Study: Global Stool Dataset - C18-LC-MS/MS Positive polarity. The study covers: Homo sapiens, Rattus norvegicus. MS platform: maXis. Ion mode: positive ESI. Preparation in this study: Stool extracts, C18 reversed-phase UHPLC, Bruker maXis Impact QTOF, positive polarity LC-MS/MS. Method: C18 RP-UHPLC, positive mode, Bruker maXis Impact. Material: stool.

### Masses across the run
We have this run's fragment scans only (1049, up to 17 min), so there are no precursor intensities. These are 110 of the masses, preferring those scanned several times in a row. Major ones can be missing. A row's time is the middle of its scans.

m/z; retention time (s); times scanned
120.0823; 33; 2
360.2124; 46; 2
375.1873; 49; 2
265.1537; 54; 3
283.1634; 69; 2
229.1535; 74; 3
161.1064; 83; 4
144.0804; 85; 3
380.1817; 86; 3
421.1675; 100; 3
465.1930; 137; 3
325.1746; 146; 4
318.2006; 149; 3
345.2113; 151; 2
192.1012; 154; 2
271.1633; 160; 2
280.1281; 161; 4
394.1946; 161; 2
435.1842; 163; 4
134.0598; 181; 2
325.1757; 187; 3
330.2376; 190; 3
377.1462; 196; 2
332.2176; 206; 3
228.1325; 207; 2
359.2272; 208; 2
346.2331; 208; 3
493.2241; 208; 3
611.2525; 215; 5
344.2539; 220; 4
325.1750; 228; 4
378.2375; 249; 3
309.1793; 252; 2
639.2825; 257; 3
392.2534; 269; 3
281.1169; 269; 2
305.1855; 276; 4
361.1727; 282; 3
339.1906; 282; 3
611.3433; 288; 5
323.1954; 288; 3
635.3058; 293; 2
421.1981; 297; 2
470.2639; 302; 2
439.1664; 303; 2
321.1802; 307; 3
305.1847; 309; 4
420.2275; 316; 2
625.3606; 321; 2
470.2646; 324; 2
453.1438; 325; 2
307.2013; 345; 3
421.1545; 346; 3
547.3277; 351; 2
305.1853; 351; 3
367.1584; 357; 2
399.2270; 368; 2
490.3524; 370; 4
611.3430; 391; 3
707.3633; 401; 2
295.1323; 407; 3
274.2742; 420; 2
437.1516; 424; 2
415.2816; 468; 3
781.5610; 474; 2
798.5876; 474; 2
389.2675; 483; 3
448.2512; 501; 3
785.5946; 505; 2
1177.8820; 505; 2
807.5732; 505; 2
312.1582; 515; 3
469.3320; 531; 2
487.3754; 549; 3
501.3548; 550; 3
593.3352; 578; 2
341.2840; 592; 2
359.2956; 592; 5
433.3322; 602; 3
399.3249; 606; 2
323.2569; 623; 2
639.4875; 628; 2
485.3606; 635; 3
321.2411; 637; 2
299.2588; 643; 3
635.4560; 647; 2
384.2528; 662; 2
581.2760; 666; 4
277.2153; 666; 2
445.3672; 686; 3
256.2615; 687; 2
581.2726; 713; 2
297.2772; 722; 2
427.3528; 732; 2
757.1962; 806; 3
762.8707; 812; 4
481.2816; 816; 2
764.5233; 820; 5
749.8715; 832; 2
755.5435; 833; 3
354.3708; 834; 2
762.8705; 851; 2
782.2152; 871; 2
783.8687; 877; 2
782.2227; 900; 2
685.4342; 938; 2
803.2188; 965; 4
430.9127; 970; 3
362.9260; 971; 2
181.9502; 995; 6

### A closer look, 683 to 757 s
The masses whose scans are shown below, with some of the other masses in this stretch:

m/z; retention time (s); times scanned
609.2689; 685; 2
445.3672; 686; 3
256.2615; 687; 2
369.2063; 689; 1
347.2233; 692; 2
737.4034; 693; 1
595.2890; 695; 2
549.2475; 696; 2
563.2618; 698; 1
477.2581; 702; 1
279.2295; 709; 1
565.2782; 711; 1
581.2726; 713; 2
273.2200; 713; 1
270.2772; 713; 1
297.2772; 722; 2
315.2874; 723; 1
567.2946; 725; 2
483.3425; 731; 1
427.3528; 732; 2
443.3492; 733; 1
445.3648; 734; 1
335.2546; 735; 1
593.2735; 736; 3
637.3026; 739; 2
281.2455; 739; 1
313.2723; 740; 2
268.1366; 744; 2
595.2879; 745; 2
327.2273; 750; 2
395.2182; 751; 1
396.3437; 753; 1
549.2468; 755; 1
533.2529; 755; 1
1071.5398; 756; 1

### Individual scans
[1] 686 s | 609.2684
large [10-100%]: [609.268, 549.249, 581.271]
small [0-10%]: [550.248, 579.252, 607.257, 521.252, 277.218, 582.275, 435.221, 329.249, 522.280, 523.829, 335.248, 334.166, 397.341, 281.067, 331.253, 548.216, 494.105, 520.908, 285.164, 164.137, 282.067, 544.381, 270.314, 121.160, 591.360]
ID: Ion formula probably C33H38N4NaO6+.

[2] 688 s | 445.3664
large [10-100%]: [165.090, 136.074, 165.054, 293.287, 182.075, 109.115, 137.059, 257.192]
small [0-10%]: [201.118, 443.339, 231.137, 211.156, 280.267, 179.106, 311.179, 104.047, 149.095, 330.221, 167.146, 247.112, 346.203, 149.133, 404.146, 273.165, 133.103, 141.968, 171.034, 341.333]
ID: Ion formula probably C29H49O3+. (p = 0.79).
Assigned peaks:
231.137: C15H19O2+
179.106: C11H15O2+
165.090: C10H13O2+
165.054: C9H9O3+
149.133: C11H17+
149.095: C10H13O+
137.059: C8H9O2+

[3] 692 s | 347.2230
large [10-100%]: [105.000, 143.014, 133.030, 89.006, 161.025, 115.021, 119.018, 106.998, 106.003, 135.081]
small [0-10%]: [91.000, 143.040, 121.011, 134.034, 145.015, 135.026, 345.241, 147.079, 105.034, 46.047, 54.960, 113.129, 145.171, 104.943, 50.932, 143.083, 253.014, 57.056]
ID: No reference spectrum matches. No confident formula. Fragments with one fitting formula: 145.171 C8H21N2+, 135.081 C9H11O+.

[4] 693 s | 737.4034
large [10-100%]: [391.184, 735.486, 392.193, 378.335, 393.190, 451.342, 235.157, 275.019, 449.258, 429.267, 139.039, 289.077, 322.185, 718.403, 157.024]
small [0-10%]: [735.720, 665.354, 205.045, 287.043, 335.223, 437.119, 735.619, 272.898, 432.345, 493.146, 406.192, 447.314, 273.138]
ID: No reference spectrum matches. No confident formula. Fragments with one fitting formula: 139.039 C7H7O3+.

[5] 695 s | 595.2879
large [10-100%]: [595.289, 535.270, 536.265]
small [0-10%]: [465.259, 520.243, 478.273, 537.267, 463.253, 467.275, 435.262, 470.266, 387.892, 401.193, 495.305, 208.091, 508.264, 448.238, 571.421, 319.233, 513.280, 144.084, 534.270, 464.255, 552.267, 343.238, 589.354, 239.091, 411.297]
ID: Ion formula probably C32H44NaO9+. (p = 0.55).
Assigned peaks:
595.289: C32H44NaO9+ (precursor)
535.270: C32H39O7+
495.305: C29H44NaO5+ (loss of C3O4)
478.273: C30H38O5+•
465.259: C27H38NaO5+
239.091: C12H15O5+

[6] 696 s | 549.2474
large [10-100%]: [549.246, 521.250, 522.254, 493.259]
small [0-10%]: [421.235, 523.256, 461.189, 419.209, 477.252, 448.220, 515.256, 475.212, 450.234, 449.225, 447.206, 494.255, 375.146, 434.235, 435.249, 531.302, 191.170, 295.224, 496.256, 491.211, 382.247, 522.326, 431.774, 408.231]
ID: Ion formula probably C33H33N4O4+. (p = 0.70).
Assigned peaks:
549.246: C33H33N4O4+ (precursor)
521.250: C32H33N4O3+ (loss of CO)
493.259: C31H33N4O2+ (loss of C2O2)
475.212: C30H27N4O2+ (loss of C3H6O2)
461.189: C33H23N3+•
449.225: C30H29N2O2+
447.206: C30H27N2O2+
408.231: C29H30NO+
375.146: C21H19N4O3+

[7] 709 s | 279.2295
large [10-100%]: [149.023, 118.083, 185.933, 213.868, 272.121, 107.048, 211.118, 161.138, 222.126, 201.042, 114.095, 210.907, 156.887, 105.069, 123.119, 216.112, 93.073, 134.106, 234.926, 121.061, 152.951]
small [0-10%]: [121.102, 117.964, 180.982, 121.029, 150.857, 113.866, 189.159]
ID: Ion formula probably C18H31O2+. A better scan would help confirm this. Much of the strong signal is not assigned to this ion.

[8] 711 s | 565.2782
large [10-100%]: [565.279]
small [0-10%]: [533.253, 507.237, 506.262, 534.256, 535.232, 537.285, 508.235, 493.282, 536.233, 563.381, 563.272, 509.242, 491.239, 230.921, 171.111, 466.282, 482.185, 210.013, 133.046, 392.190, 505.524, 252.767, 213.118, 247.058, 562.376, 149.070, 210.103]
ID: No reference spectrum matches. No confident formula. Mass differences fit CO to 537.285, CH4O to 533.253.

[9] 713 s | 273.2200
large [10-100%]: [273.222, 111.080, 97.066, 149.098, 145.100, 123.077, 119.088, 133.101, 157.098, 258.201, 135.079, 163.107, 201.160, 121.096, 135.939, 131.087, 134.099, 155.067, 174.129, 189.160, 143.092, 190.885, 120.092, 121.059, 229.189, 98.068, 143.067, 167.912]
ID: Ion formula probably C19H29O+. Much of the strong signal is not assigned to this ion.

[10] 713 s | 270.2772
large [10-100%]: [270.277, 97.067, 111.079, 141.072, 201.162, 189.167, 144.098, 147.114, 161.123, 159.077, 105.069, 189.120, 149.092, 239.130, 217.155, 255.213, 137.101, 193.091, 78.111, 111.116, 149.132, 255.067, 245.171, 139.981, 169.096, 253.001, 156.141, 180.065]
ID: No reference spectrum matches. No confident formula. Fragments with one fitting formula: 111.116 C8H15+.

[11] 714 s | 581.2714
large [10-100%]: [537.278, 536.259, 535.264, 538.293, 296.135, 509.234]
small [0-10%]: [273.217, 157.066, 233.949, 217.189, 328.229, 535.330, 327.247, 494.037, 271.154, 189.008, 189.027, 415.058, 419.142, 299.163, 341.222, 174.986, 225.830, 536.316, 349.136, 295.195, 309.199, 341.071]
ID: Ion formula probably C31H42NaO9+. (p = 0.60).
Assigned peaks:
537.278: C30H42NaO7+ (loss of CO2)
535.264: C30H40NaO7+ (loss of CH2O2)
273.217: C17H30NaO+
271.154: C14H23O5+

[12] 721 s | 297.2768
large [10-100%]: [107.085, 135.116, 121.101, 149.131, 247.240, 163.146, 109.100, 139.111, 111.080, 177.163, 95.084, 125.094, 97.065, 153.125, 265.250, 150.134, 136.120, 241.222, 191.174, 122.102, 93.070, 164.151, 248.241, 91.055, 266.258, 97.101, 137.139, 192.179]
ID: Composition C19H37O2+; not identified further. A better scan would help confirm this.

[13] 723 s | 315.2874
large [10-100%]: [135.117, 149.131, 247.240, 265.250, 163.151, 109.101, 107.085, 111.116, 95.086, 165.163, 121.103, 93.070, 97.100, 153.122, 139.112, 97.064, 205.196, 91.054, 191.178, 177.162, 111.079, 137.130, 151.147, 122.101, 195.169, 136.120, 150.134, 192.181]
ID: Ion C19H39O3+, likely [M+H]+ of C19H38O3; structure open. (p = 0.96).
Assigned peaks:
247.240: C18H31+
165.163: C12H21+
151.147: C11H19+
149.131: C11H17+
139.112: C9H15O+
135.117: C10H15+
111.116: C8H15+
111.079: C7H11O+
109.101: C8H13+
107.085: C8H11+
97.064: C6H9O+
95.086: C7H11+
93.070: C7H9+
91.054: C7H7+

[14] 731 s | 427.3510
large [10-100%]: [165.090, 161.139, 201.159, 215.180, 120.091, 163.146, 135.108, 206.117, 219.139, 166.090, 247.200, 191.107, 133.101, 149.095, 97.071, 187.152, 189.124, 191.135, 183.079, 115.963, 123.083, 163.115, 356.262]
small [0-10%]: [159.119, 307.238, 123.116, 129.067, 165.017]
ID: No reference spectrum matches. Ranked ion formulas (unconfirmed): C24H47N2O4+ 0.13. Fragments with one fitting formula: 161.139 C6H17N4O+, 133.101 C10H13+, 123.116 C9H15+.

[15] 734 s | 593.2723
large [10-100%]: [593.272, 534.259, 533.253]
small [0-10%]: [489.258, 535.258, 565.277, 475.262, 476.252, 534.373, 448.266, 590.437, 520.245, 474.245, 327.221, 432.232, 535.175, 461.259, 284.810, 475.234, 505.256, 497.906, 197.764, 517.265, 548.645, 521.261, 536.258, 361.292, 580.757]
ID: Ion formula probably C32H42NaO9+. (p = 0.79).
Assigned peaks:
593.272: C32H42NaO9+ (precursor)
565.277: C31H42NaO8+ (loss of CO)
489.258: C29H38NaO5+
475.234: C26H35O8+

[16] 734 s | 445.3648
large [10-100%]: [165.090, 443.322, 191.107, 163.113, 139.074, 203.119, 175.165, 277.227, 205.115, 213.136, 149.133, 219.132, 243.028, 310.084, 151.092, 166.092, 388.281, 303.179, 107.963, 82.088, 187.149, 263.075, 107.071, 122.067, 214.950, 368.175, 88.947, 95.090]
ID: Ion formula probably C29H49O3+. A better scan would help confirm this. Much of the strong signal is not assigned to this ion.

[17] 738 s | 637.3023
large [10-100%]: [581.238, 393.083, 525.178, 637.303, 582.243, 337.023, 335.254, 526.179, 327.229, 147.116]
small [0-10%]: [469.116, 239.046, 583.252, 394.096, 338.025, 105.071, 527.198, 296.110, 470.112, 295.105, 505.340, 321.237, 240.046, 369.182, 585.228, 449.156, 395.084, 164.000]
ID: Ion formula probably C33H51O8P2+. (p = 0.58).
Possible structures for C33H50O8P2 [M+H]+ (probability):
CC(C)(C)c1ccc(OP2(=O)OCC3(CO2)COP(=O)(Oc2ccc(C(C)(C)C)cc2C(C)(C)C)OC3)c(C(C)(C)C)c1: 47%
other: 53%
Assigned peaks:
637.303: C33H51O8P2+ (precursor)
581.238: C29H43O8P2+ (loss of C4H8)
525.178: C25H35O8P2+
469.116: C21H27O8P2+
393.083: C15H23O8P2+
147.116: C11H15+

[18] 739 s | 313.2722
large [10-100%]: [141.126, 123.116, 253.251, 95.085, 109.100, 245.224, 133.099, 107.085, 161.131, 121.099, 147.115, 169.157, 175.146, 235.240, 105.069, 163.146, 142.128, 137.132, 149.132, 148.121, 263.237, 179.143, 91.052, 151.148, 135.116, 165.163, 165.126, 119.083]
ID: Ion C19H37O3+, likely [M+H]+ of C19H36O3; structure open. Much of the strong signal is not assigned to this ion.

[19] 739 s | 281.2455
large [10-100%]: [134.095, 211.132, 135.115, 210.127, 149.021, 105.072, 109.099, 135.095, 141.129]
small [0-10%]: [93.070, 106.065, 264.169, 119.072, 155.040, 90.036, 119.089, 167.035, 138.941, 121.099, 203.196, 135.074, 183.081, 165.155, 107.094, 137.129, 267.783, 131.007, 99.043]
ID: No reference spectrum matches. No confident formula.

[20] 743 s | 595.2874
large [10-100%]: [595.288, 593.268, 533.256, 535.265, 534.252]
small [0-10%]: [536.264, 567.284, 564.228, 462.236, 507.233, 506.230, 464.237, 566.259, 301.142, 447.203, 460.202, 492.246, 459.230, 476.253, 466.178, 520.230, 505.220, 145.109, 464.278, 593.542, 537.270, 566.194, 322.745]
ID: Ion formula probably C32H44NaO9+.

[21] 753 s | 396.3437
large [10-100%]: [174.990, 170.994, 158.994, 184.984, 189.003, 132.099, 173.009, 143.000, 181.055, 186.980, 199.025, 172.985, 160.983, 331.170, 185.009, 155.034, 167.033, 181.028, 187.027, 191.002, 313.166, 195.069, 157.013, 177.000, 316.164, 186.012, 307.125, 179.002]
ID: Ion formula probably C24H46NO3+. Much of the strong signal is not assigned to this ion.

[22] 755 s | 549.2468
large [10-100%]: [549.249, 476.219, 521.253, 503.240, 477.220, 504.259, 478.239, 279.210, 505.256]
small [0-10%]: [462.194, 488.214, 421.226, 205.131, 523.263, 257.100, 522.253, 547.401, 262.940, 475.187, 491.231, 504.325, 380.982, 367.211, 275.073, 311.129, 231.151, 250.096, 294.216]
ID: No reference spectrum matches. No confident formula. Mass differences fit CO to 521.253, CO2 to 505.256, CH2O2 to 503.240.

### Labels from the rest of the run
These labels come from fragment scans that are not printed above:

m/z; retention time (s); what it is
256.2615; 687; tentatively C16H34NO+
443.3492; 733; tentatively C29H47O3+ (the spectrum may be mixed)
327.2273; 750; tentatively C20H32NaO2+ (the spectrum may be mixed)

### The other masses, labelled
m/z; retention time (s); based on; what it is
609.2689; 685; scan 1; tentatively C33H38N4NaO6+
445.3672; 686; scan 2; tentatively C29H49O3+
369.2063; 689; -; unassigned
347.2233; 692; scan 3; unassigned
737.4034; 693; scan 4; unassigned
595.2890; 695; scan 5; tentatively C32H44NaO9+
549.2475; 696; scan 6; tentatively C33H33N4O4+
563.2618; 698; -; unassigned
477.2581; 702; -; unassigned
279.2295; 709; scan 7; tentatively C18H31O2+ (the spectrum may be mixed)
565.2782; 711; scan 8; unassigned
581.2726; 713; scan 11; tentatively C31H42NaO9+
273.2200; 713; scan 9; tentatively C19H29O+ (the spectrum may be mixed)
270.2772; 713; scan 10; unassigned
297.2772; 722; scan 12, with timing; probably [M+H-H2O]+ of the molecule that gives 315.2874 (C19H38O3)
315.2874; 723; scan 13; probably C19H38O3 [M+H]+
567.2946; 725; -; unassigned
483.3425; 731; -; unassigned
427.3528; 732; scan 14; unassigned
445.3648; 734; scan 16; tentatively C29H49O3+ (the spectrum may be mixed)
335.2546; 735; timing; probably [M+Na]+ of the molecule that gives 313.2723 (C19H36O3)
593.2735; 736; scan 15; tentatively C32H42NaO9+
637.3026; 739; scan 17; tentatively C33H51O8P2+
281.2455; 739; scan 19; unassigned
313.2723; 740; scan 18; probably C19H36O3 [M+H]+ (the spectrum may be mixed)
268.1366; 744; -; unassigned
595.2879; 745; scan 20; tentatively C32H44NaO9+
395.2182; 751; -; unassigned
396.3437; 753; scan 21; tentatively C24H46NO3+ (the spectrum may be mixed)
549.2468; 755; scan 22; unassigned
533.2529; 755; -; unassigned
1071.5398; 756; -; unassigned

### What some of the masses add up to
- At 723 s, 2 masses probably come from one molecule, C19H38O3: 315.2874 [M+H]+ and 297.2772 [M+H-H2O]+.
- At 740 s, 2 masses probably come from one molecule, C19H36O3: 313.2723 [M+H]+ and 335.2546 [M+Na]+.